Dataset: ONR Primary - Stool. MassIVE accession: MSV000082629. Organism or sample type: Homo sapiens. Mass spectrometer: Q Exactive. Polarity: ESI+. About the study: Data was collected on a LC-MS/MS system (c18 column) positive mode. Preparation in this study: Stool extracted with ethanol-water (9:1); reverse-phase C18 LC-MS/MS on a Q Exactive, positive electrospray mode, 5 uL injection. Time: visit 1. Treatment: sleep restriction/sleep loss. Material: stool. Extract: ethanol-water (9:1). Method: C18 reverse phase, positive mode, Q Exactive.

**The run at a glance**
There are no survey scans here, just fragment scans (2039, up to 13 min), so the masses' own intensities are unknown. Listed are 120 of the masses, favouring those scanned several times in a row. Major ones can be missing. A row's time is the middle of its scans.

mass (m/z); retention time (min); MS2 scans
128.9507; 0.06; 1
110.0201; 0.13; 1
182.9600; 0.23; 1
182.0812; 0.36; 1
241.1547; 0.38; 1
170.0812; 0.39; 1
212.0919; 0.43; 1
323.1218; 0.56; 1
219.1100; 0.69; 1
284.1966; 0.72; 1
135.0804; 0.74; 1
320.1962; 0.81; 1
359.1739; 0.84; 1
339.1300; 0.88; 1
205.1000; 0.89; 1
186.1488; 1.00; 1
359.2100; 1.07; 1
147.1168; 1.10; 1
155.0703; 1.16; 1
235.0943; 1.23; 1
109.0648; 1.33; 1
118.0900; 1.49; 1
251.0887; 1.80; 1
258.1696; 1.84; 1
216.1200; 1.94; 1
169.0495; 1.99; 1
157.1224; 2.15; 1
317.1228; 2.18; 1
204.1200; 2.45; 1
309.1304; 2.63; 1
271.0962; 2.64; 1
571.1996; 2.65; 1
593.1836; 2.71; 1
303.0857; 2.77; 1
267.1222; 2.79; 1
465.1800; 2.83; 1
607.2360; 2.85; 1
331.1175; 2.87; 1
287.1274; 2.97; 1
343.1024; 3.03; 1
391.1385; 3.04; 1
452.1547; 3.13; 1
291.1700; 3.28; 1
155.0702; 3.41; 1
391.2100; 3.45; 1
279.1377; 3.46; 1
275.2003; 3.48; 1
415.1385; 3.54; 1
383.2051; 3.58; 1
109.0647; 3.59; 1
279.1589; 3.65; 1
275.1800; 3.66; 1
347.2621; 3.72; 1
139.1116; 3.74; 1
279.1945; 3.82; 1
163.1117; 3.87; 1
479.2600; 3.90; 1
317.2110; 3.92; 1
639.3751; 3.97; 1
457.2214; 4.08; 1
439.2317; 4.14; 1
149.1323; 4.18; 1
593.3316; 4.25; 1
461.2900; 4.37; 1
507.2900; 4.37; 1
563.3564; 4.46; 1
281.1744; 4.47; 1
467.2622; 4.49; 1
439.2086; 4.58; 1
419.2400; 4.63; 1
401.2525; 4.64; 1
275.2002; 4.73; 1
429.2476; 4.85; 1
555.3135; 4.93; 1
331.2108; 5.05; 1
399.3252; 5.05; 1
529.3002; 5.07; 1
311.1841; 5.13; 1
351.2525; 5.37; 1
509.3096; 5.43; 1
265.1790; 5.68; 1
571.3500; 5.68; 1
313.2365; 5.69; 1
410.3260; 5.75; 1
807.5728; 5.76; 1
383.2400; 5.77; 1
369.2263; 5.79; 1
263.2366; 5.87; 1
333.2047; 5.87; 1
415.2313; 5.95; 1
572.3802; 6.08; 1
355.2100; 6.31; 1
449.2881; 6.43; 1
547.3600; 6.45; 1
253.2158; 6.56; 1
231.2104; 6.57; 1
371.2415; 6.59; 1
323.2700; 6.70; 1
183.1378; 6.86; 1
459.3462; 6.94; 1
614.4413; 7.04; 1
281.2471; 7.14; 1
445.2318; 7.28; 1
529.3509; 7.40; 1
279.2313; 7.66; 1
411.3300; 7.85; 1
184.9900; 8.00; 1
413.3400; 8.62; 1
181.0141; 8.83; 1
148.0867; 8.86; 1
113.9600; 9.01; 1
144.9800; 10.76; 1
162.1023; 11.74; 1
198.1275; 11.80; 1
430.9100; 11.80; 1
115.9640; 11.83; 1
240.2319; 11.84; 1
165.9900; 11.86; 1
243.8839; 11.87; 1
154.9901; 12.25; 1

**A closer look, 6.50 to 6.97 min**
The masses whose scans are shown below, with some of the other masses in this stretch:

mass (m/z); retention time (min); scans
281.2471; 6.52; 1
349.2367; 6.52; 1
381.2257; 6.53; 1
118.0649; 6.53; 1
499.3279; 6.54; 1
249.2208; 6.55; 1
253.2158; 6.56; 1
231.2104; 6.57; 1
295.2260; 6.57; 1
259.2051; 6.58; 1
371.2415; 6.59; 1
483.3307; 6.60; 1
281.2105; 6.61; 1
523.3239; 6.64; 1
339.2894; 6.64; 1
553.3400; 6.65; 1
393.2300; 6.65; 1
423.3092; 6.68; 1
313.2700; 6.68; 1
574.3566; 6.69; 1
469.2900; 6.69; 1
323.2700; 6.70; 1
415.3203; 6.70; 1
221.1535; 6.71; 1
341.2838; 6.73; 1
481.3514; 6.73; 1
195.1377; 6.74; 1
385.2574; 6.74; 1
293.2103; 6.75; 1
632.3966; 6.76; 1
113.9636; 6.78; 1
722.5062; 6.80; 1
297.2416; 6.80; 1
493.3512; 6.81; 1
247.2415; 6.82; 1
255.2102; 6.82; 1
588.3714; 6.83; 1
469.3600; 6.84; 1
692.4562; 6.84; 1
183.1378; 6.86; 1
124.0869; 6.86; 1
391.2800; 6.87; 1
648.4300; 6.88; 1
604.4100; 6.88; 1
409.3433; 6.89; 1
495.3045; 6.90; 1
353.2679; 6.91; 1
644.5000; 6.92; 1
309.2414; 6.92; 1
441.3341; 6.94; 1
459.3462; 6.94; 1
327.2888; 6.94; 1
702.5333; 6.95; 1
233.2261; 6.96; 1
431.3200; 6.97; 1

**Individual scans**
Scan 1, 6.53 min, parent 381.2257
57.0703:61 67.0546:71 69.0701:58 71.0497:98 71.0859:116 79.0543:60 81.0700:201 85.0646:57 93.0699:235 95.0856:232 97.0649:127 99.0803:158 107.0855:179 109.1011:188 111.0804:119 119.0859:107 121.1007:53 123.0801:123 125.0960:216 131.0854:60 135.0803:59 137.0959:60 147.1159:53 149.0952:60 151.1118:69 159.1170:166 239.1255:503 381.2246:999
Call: Small ions: 159.1170 C12H15+, 151.1118 C10H15O+, 137.0959 C9H13O+, 131.0854 C10H11+, 119.0859 C9H11+, 111.0804 C7H11O+, 109.1011 C8H13+, 107.0855 C8H11+, 99.0803 C6H11O+, 97.0649 C6H9O+, 95.0856 C7H11+, 93.0699 C7H9+, 85.0646 C5H9O+, 81.0700 C6H9+, 79.0543 C6H7+, 71.0859 C5H11+, 71.0497 C4H7O+, 69.0701 C5H9+, 67.0546 C5H7+, 57.0703 C4H9+. No formula scored well. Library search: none.

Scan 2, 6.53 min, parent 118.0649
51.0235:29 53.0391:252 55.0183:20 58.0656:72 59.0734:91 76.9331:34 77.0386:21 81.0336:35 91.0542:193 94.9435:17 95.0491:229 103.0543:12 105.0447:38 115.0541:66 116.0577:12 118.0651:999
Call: Ion formula probably C8H8N+.

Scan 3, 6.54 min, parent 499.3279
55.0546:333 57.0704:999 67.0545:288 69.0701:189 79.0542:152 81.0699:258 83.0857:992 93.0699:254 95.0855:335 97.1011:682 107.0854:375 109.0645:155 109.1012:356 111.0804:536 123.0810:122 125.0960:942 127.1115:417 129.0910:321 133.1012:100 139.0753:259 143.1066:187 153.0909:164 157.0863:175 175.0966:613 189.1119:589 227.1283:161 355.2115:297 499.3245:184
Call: Small ions: 157.0863 C8H13O3+, 143.1066 C8H15O2+, 129.0910 C7H13O2+, 127.1115 C8H15O+, 111.0804 C7H11O+, 109.1012 C8H13+, 107.0854 C8H11+, 97.1011 C7H13+, 95.0855 C7H11+, 93.0699 C7H9+, 83.0857 C6H11+, 81.0699 C6H9+, 79.0542 C6H7+, 69.0701 C5H9+, 67.0545 C5H7+, 57.0704 C4H9+, 55.0546 C4H7+. Tentative formulas, best first: C27H47O8+ 0.20. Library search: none.

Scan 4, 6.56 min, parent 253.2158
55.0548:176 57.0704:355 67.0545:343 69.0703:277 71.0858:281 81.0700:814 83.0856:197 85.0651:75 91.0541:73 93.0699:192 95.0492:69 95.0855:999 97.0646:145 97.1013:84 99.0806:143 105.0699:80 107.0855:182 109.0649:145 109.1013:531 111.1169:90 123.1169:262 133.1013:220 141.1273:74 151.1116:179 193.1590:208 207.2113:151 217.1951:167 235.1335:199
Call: The ion is C16H29O2+. (p = 1.00).
Peaks:
- 217.1951: C16H25+ (2 H2O lost)
- 207.2113: C15H27+ (CH2O2 lost)
- 193.1590: C13H21O+ (C3H8O lost)
- 151.1116: C10H15O+ (C6H14O lost)
- 141.1273: C9H17O+ (C7H12O lost)
- 123.1169: C9H15+ (C7H14O2 lost)
- 111.1169: C8H15+ (C8H14O2 lost)
- 109.1013: C8H13+ (C8H16O2 lost)
- 109.0649: C7H9O+ (C9H20O lost)
- 107.0855: C8H11+ (C8H18O2 lost)
- 105.0699: C8H9+
- 99.0806: C6H11O+ (C10H18O lost)
- 97.1013: C7H13+ (C9H16O2 lost)
- 97.0646: C6H9O+ (C10H20O lost)
- 95.0855: C7H11+ (C9H18O2 lost)
- 95.0492: C6H7O+ (C10H22O lost)
- 93.0699: C7H9+ (C9H20O2 lost)
- 91.0541: C7H7+
- 85.0651: C5H9O+ (C11H20O lost)
- 83.0856: C6H11+ (C10H18O2 lost)
- 81.0700: C6H9+ (C10H20O2 lost)
- 71.0858: C5H11+ (C11H18O2 lost)
- 69.0703: C5H9+ (C11H20O2 lost)
- 67.0545: C5H7+ (C11H22O2 lost)
- 57.0704: C4H9+ (C12H20O2 lost)
- 55.0548: C4H7+ (C12H22O2 lost)

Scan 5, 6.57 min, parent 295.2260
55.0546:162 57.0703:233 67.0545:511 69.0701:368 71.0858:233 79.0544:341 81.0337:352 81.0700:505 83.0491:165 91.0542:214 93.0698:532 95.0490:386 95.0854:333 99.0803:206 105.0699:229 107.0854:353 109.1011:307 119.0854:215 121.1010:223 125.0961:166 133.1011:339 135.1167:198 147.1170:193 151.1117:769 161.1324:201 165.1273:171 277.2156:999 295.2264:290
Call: A weak lead: FA 18:3;O, C18H30O3, [M+H]+. (p = 0.56).
Peaks:
- 295.2264: C18H31O3+ precursor
- 277.2156: C18H29O2+ (H2O lost)
- 165.1273: C11H17O+ (C7H14O2 lost)
- 161.1324: C12H17+ (C6H14O3 lost)
- 151.1117: C10H15O+ (C8H16O2 lost)
- 147.1170: C11H15+ (C7H16O3 lost)
- 135.1167: C10H15+ (C8H16O3 lost)
- 119.0854: C9H11+ (C9H20O3 lost)
- 109.1011: C8H13+ (C10H18O3 lost)
- 107.0854: C8H11+ (C10H20O3 lost)
- 105.0699: C8H9+ (C10H22O3 lost)
- 99.0803: C6H11O+ (C12H20O2 lost)
- 95.0854: C7H11+
- 95.0490: C6H7O+
- 93.0698: C7H9+
- 91.0542: C7H7+
- 83.0491: C5H7O+
- 81.0700: C6H9+
- 81.0337: C5H5O+
- 79.0544: C6H7+
- 71.0858: C5H11+
- 69.0701: C5H9+
- 67.0545: C5H7+
- 57.0703: C4H9+
- 55.0546: C4H7+

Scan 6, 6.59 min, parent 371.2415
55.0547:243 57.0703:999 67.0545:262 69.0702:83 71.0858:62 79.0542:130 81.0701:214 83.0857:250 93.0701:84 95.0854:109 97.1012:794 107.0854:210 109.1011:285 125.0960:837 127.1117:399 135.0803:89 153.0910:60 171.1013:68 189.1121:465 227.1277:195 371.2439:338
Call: Ion formula probably C20H35O6+. (p = 0.88).
Peaks:
- 371.2439: C20H35O6+ precursor
- 227.1277: C12H19O4+ (C8H16O2 lost)
- 189.1121: C9H17O4+ (C11H18O2 lost)
- 171.1013: C9H15O3+
- 153.0910: C9H13O2+
- 127.1117: C8H15O+
- 109.1011: C8H13+
- 107.0854: C8H11+
- 97.1012: C7H13+
- 95.0854: C7H11+
- 93.0701: C7H9+
- 83.0857: C6H11+
- 81.0701: C6H9+
- 79.0542: C6H7+
- 71.0858: C5H11+
- 69.0702: C5H9+
- 67.0545: C5H7+
- 57.0703: C4H9+
- 55.0547: C4H7+

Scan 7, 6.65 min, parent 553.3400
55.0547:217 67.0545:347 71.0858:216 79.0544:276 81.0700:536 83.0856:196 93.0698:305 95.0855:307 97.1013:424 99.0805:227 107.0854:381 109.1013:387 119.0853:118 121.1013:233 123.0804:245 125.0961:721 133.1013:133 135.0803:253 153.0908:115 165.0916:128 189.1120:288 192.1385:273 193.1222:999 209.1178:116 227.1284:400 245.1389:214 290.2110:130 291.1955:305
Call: Small ions: 165.0916 C10H13O2+, 119.0853 C9H11+, 109.1013 C8H13+, 107.0854 C8H11+, 99.0805 C6H11O+, 97.1013 C7H13+, 95.0855 C7H11+, 93.0698 C7H9+, 83.0856 C6H11+, 81.0700 C6H9+, 79.0544 C6H7+, 71.0858 C5H11+, 67.0545 C5H7+, 55.0547 C4H7+. Tentative formulas, best first: C29H50N2O6P+ 0.14. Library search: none.

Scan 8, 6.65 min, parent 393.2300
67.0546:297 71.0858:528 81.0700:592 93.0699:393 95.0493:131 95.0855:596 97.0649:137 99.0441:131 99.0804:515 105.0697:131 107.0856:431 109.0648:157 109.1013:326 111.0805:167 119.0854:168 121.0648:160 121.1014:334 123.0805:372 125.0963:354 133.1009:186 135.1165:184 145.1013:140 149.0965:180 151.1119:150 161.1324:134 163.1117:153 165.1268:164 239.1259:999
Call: Small ions: 163.1117 C11H15O+, 161.1324 C12H17+, 151.1119 C10H15O+, 145.1013 C11H13+, 135.1165 C10H15+, 121.0648 C8H9O+, 119.0854 C9H11+, 111.0805 C7H11O+, 109.1013 C8H13+, 109.0648 C7H9O+, 107.0856 C8H11+, 105.0697 C8H9+, 99.0804 C6H11O+, 99.0441 C5H7O2+, 97.0649 C6H9O+, 95.0855 C7H11+, 95.0493 C6H7O+, 93.0699 C7H9+, 81.0700 C6H9+, 71.0858 C5H11+, 67.0546 C5H7+. No formula scored well. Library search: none.

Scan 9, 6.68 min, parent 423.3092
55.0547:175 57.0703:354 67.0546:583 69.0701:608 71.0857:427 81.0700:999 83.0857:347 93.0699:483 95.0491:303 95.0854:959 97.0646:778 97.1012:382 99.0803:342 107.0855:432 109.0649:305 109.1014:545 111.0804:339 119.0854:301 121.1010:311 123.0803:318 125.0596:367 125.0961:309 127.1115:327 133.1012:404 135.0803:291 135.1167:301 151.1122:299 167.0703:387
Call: Likely formula C25H42O5 ([M+H]+, ion C25H43O5+). (p = 0.76).
Peaks:
- 167.0703: C9H11O3+
- 151.1122: C10H15O+
- 135.1167: C10H15+
- 127.1115: C8H15O+
- 125.0596: C7H9O2+
- 119.0854: C9H11+
- 111.0804: C7H11O+
- 109.1014: C8H13+
- 109.0649: C7H9O+
- 107.0855: C8H11+
- 99.0803: C6H11O+
- 97.1012: C7H13+
- 97.0646: C6H9O+
- 95.0854: C7H11+
- 95.0491: C6H7O+
- 93.0699: C7H9+
- 83.0857: C6H11+
- 81.0700: C6H9+
- 71.0857: C5H11+
- 69.0701: C5H9+
- 67.0546: C5H7+
- 57.0703: C4H9+
- 55.0547: C4H7+

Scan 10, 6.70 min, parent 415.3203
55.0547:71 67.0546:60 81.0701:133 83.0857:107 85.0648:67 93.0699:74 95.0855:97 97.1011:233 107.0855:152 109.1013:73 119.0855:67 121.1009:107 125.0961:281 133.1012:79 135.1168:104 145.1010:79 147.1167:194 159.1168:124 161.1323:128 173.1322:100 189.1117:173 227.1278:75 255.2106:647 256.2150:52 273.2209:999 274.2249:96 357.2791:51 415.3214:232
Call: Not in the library, but it fragments like Tigogenin (CC1CCC2(OC1)OC1CC3C4CCC5CC(O)CCC5(C)C4CCC3(C)C1C2C) offset by -2.0157 = -H2. Ion C27H43O3+, neutral C27H42O3. Reads as two fewer hydrogens (one more ring or double bond). The scaffold is a hypothesis.
Peaks:
- 415.3214: C27H43O3+ precursor
- 273.2209: C19H29O+ (C8H14O2 lost)
- 255.2106: C19H27+ (C8H16O3 lost)
- 173.1322: C13H17+
- 161.1323: C12H17+
- 159.1168: C12H15+
- 147.1167: C11H15+
- 145.1010: C11H13+
- 135.1168: C10H15+
- 119.0855: C9H11+
- 109.1013: C8H13+
- 107.0855: C8H11+
- 95.0855: C7H11+
- 93.0699: C7H9+
- 83.0857: C6H11+
- 81.0701: C6H9+
- 67.0546: C5H7+
- 55.0547: C4H7+

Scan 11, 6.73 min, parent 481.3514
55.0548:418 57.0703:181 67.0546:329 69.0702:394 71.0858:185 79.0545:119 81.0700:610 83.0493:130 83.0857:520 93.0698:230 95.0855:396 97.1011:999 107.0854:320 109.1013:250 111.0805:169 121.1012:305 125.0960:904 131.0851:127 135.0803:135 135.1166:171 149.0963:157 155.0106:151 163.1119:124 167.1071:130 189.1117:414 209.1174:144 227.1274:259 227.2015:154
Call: Ion formula probably C28H49O6+. (p = 0.81).
Peaks:
- 227.2015: C14H27O2+
- 227.1274: C12H19O4+
- 209.1174: C12H17O3+
- 189.1117: C9H17O4+
- 167.1071: C10H15O2+
- 163.1119: C11H15O+
- 135.1166: C10H15+
- 131.0851: C10H11+
- 111.0805: C7H11O+
- 109.1013: C8H13+
- 107.0854: C8H11+
- 97.1011: C7H13+
- 95.0855: C7H11+
- 93.0698: C7H9+
- 83.0857: C6H11+
- 83.0493: C5H7O+
- 81.0700: C6H9+
- 79.0545: C6H7+
- 71.0858: C5H11+
- 69.0702: C5H9+
- 67.0546: C5H7+
- 57.0703: C4H9+
- 55.0548: C4H7+

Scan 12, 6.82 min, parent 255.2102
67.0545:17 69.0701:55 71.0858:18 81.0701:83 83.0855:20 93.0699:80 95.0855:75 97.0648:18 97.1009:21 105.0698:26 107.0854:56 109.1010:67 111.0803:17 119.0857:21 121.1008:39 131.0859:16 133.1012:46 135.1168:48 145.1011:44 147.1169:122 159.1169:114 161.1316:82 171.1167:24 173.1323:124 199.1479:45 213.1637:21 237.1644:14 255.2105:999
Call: The ion is C19H27+. (p = 1.00). Class: Steroids and steroid derivatives.
Peaks:
- 255.2105: C19H27+ precursor
- 213.1637: C16H21+ (C3H6 lost)
- 199.1479: C15H19+ (C4H8 lost)
- 173.1323: C13H17+ (C6H10 lost)
- 171.1167: C13H15+ (C6H12 lost)
- 161.1316: C12H17+ (C7H10 lost)
- 159.1169: C12H15+ (C7H12 lost)
- 147.1169: C11H15+ (C8H12 lost)
- 145.1011: C11H13+ (C8H14 lost)
- 135.1168: C10H15+ (C9H12 lost)
- 131.0859: C10H11+ (C9H16 lost)
- 119.0857: C9H11+ (C10H16 lost)
- 109.1010: C8H13+ (C11H14 lost)
- 107.0854: C8H11+ (C11H16 lost)
- 105.0698: C8H9+ (C11H18 lost)
- 97.1009: C7H13+ (C12H14 lost)
- 95.0855: C7H11+ (C12H16 lost)
- 93.0699: C7H9+ (C12H18 lost)
- 83.0855: C6H11+ (C13H16 lost)
- 81.0701: C6H9+ (C13H18 lost)
- 71.0858: C5H11+ (C14H16 lost)
- 69.0701: C5H9+ (C14H18 lost)
- 67.0545: C5H7+ (C14H20 lost)

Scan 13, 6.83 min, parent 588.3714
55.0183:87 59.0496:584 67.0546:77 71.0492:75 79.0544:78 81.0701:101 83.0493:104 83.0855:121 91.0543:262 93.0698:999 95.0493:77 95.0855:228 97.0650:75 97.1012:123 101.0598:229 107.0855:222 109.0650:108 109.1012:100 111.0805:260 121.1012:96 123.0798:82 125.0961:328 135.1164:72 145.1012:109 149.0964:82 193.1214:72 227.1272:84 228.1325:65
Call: Small ions: 145.1012 C11H13+, 135.1164 C10H15+, 111.0805 C7H11O+, 109.1012 C8H13+, 109.0650 C7H9O+, 107.0855 C8H11+, 101.0598 C5H9O2+, 97.1012 C7H13+, 97.0650 C6H9O+, 95.0855 C7H11+, 95.0493 C6H7O+, 93.0698 C7H9+, 91.0543 C7H7+, 83.0855 C6H11+, 83.0493 C5H7O+, 81.0701 C6H9+, 79.0544 C6H7+, 71.0492 C4H7O+, 67.0546 C5H7+, 59.0496 C3H7O+, 55.0183 C3H3O+. Tentative formulas, best first: C30H54NO10+ 0.20. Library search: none.

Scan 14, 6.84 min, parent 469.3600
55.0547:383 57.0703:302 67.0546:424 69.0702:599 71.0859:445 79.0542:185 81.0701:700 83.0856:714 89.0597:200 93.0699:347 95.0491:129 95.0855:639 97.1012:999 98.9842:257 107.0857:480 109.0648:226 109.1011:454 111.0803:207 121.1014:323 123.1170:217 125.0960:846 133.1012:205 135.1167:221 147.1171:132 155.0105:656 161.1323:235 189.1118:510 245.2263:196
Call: Small ions: 161.1323 C12H17+, 147.1171 C11H15+, 135.1167 C10H15+, 123.1170 C9H15+, 111.0803 C7H11O+, 109.1011 C8H13+, 109.0648 C7H9O+, 107.0857 C8H11+, 97.1012 C7H13+, 95.0855 C7H11+, 95.0491 C6H7O+, 93.0699 C7H9+, 89.0597 C4H9O2+, 83.0856 C6H11+, 81.0701 C6H9+, 79.0542 C6H7+, 71.0859 C5H11+, 69.0702 C5H9+, 67.0546 C5H7+, 57.0703 C4H9+, 55.0547 C4H7+. No formula scored well. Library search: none.

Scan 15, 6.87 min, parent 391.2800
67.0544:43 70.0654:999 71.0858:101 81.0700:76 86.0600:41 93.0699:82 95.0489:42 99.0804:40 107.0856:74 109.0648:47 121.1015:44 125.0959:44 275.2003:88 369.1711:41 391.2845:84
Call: Tentative formulas, best first: C19H39N2O6+ 0.55. Under C19H39N2O6+: fragments: 275.2003 C18H27O2+, 109.0648 C7H9O+, 107.0856 C8H11+, 99.0804 C6H11O+, 95.0489 C6H7O+, 93.0699 C7H9+, 86.0600 C4H8NO+, 81.0700 C6H9+, 71.0858 C5H11+, 70.0654 C4H8N+, 67.0544 C5H7+. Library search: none.

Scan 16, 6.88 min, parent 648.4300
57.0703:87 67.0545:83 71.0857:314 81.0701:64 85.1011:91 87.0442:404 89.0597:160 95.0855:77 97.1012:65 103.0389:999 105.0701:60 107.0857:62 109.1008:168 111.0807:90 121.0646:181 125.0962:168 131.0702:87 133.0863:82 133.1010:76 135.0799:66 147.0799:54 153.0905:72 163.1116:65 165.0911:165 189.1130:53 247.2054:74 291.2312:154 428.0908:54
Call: Likely formula C33H58O11 ([M+NH4]+, ion C33H62NO11+). This scan alone may not settle the call. (p = 0.75).
Structure candidates for C33H58O11 [M+NH4]+, most likely first:
- CCCCCCCCCc1ccc(OCCOCCOCCOCCOCCOCCOCCOCCOCC(=O)O)cc1 (in silico) 0.08
- CCC(C)CCC(CC)c1ccc(OCCOCCOCCOCCOCCOCCOCCOCCOCC(=O)O)cc1 0.03
- none of these 0.89
Peaks:
- 291.2312: C19H31O2+
- 247.2054: C17H27O+
- 189.1130: C9H17O4+
- 165.0911: C10H13O2+
- 163.1116: C11H15O+
- 153.0905: C9H13O2+
- 147.0799: C10H11O+
- 131.0702: C6H11O3+
- 121.0646: C8H9O+
- 111.0807: C7H11O+
- 109.1008: C8H13+
- 107.0857: C8H11+
- 105.0701: C8H9+
- 103.0389: C4H7O3+
- 97.1012: C7H13+
- 95.0855: C7H11+
- 89.0597: C4H9O2+
- 87.0442: C4H7O2+
- 85.1011: C6H13+
- 81.0701: C6H9+
- 71.0857: C5H11+
- 67.0545: C5H7+
- 57.0703: C4H9+

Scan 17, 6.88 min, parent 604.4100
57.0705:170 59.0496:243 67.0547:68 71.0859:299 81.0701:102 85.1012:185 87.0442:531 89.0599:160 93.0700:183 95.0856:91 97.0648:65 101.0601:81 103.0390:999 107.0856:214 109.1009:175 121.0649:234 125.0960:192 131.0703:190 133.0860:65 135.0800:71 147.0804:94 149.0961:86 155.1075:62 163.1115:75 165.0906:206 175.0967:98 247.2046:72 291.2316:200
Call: Small ions: 131.0703 C6H11O3+, 121.0649 C8H9O+, 109.1009 C8H13+, 107.0856 C8H11+, 103.0390 C4H7O3+, 101.0601 C5H9O2+, 97.0648 C6H9O+, 95.0856 C7H11+, 93.0700 C7H9+, 89.0599 C4H9O2+, 87.0442 C4H7O2+, 85.1012 C6H13+, 81.0701 C6H9+, 71.0859 C5H11+, 67.0547 C5H7+, 59.0496 C3H7O+, 57.0705 C4H9+. Tentative formulas, best first: C37H54N3O4+ 0.32. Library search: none.

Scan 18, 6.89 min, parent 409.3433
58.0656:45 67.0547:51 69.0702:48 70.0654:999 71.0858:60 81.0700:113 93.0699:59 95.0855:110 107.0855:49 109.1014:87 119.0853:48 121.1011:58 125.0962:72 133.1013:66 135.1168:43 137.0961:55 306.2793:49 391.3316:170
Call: Tentative formulas, best first: C24H45N2O3+ 0.86. The first would be C24H44N2O3 as [M+H]+. Under C24H45N2O3+: fragment formulas: 391.3316 C24H43N2O2+, 306.2793 C20H36NO+, 137.0961 C9H13O+, 135.1168 C10H15+, 119.0853 C9H11+, 109.1014 C8H13+, 107.0855 C8H11+, 95.0855 C7H11+, 93.0699 C7H9+, 81.0700 C6H9+, 71.0858 C5H11+, 70.0654 C4H8N+, 69.0702 C5H9+, 67.0547 C5H7+, 58.0656 C3H8N+. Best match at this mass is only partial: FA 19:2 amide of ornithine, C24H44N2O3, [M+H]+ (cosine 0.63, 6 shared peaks). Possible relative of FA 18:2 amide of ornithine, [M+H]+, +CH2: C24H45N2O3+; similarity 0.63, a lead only.

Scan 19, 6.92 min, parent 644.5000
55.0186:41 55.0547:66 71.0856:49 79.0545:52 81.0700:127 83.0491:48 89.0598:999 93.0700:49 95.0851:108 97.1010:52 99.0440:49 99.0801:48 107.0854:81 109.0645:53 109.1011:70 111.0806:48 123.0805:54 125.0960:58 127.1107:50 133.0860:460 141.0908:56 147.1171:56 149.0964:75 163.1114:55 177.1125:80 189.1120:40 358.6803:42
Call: Small ions: 147.1171 C11H15+, 141.0908 C8H13O2+, 109.1011 C8H13+, 107.0854 C8H11+, 97.1010 C7H13+, 95.0851 C7H11+, 89.0598 C4H9O2+, 81.0700 C6H9+, 79.0545 C6H7+, 55.0547 C4H7+. No formula scored well. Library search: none.

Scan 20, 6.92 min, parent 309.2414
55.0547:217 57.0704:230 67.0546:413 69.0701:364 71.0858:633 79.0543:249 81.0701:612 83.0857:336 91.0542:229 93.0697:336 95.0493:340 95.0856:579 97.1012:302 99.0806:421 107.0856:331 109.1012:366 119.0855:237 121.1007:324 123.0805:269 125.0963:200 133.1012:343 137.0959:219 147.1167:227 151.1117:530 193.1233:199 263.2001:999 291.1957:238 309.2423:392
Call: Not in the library, but it fragments like FA 18:3;O offset by +14.0157 = +CH2. Formula C19H32O3, [M+H]+. Probably one more CH2 (methylated form or homolog); the site is not known. The formula is firmer than the structure.
Peaks:
- 309.2423: C19H33O3+ precursor
- 151.1117: C10H15O+ (C9H18O2 lost)
- 147.1167: C11H15+ (C8H18O3 lost)
- 137.0959: C9H13O+ (C10H20O2 lost)
- 119.0855: C9H11+ (C10H22O3 lost)
- 109.1012: C8H13+
- 107.0856: C8H11+
- 99.0806: C6H11O+
- 97.1012: C7H13+
- 95.0856: C7H11+
- 95.0493: C6H7O+
- 93.0697: C7H9+
- 91.0542: C7H7+
- 83.0857: C6H11+
- 81.0701: C6H9+
- 79.0543: C6H7+
- 71.0858: C5H11+
- 69.0701: C5H9+
- 67.0546: C5H7+
- 57.0704: C4H9+
- 55.0547: C4H7+

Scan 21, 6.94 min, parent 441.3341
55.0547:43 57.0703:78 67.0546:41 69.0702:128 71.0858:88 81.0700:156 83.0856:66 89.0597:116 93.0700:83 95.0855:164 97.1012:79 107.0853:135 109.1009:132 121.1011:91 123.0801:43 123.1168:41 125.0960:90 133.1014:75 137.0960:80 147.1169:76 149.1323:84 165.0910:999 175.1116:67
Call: Ion formula probably C29H45O3+. This scan alone may not settle the call. (p = 0.88).
Structure candidates for C29H44O3 [M+H]+, most likely first:
- Vatiquinone, CC(C)=CCCC(C)=CCCC(C)=CCCC(C)(O)CCC1=C(C)C(=O)C(C)=C(C)C1=O 0.33
- 13'-hydroxy-alpha-tocotrienol, CC(=CCCC(C)=CCCC(C)=CCCC1(C)CCc2c(C)c(O)c(C)c(C)c2O1)CO 0.10
- CC(C)=CCCC(C)=CCCC(C)=CCCC1(C)CCc2c(CO)c(O)c(C)c(C)c2O1 0.05
- none of these 0.52
Peaks:
- 175.1116: C12H15O+
- 165.0910: C10H13O2+
- 149.1323: C11H17+
- 147.1169: C11H15+
- 137.0960: C9H13O+
- 123.1168: C9H15+
- 109.1009: C8H13+
- 107.0853: C8H11+
- 97.1012: C7H13+
- 95.0855: C7H11+
- 93.0700: C7H9+
- 83.0856: C6H11+
- 81.0700: C6H9+
- 71.0858: C5H11+
- 69.0702: C5H9+
- 67.0546: C5H7+
- 57.0703: C4H9+
- 55.0547: C4H7+

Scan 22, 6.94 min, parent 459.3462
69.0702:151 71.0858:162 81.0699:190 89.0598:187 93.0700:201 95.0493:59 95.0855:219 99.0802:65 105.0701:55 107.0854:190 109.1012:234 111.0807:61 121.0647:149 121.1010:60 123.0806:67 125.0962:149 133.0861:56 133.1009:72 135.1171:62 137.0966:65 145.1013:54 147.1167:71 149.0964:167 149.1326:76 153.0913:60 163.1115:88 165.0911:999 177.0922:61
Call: The ion is C29H47O4+. (p = 0.99).
Peaks:
- 165.0911: C10H13O2+
- 163.1115: C11H15O+
- 153.0913: C9H13O2+
- 149.1326: C11H17+
- 147.1167: C11H15+
- 145.1013: C11H13+
- 137.0966: C9H13O+
- 135.1171: C10H15+
- 121.0647: C8H9O+
- 111.0807: C7H11O+
- 109.1012: C8H13+
- 107.0854: C8H11+
- 105.0701: C8H9+
- 99.0802: C6H11O+
- 95.0855: C7H11+
- 95.0493: C6H7O+
- 93.0700: C7H9+
- 81.0699: C6H9+
- 71.0858: C5H11+
- 69.0702: C5H9+

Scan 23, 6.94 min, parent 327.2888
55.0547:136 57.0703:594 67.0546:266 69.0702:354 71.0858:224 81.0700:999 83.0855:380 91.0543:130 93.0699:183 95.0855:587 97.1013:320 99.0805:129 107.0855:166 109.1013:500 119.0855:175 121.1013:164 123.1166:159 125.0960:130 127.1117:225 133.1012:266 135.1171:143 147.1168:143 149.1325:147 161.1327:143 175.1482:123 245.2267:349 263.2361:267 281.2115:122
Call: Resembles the [M+H]+ spectrum of FA 18:1 (m/z 283.2632); the precursor differs by +C2H4O. Formula C20H38O3, [M+H]+. The link is tentative.
Peaks:
- 263.2361: C18H31O+
- 149.1325: C11H17+
- 135.1171: C10H15+
- 127.1117: C8H15O+
- 123.1166: C9H15+
- 119.0855: C9H11+
- 109.1013: C8H13+
- 107.0855: C8H11+
- 99.0805: C6H11O+
- 97.1013: C7H13+
- 95.0855: C7H11+
- 93.0699: C7H9+
- 91.0543: C7H7+
- 83.0855: C6H11+
- 81.0700: C6H9+
- 71.0858: C5H11+
- 69.0702: C5H9+
- 67.0546: C5H7+
- 57.0703: C4H9+
- 55.0547: C4H7+

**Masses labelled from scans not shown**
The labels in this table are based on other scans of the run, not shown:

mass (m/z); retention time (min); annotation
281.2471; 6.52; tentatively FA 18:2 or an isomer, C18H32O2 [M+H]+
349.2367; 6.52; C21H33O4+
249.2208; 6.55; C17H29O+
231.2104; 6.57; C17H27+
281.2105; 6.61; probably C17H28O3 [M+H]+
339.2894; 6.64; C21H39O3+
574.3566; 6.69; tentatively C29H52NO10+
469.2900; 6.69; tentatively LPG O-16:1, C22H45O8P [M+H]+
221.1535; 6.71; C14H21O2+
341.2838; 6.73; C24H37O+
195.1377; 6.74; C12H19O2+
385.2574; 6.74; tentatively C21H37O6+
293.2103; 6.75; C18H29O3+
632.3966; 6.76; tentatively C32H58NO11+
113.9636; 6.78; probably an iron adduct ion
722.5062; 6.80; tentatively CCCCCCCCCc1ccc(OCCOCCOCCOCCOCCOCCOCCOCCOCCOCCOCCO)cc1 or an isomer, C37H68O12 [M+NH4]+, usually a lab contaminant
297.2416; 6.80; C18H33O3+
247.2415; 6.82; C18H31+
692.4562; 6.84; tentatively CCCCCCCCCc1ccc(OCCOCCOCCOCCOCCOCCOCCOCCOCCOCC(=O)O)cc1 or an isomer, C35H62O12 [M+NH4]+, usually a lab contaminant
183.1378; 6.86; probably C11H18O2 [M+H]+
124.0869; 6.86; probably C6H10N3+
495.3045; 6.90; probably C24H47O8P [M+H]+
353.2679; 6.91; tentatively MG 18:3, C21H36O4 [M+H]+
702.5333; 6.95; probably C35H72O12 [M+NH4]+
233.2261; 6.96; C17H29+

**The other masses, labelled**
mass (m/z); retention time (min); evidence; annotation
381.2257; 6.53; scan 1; unassigned
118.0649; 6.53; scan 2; tentatively C8H8N+
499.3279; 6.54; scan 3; unassigned
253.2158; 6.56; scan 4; C16H29O2+
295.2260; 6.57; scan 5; tentatively FA 18:3;O, C18H30O3 [M+H]+
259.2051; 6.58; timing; probably [M+H-2H2O]+ of the molecule that gives 295.2260 (tentatively FA 18:3;O)
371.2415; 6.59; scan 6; tentatively C20H35O6+
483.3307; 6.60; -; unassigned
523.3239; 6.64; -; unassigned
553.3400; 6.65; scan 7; unassigned
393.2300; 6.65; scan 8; unassigned
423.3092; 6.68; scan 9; probably C25H42O5 [M+H]+
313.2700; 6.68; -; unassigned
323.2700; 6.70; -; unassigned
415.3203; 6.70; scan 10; C27H43O3+
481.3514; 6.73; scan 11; tentatively C28H49O6+
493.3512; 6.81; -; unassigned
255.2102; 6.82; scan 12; C19H27+
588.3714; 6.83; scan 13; unassigned
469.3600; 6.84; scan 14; unassigned
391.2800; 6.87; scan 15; unassigned
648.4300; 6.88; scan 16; probably C33H58O11 [M+NH4]+
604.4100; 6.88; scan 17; unassigned
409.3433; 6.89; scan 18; unassigned
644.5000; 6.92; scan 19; unassigned
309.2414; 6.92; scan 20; probably C19H32O3 [M+H]+
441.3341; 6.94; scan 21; tentatively C29H45O3+
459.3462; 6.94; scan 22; C29H47O4+
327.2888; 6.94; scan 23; probably C20H38O3 [M+H]+
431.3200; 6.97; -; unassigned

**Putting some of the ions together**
- At 6.57 min, 2 masses probably come from one molecule, tentatively FA 18:3;O (C18H30O3): 295.2260 [M+H]+ and 259.2051 [M+H-2H2O]+.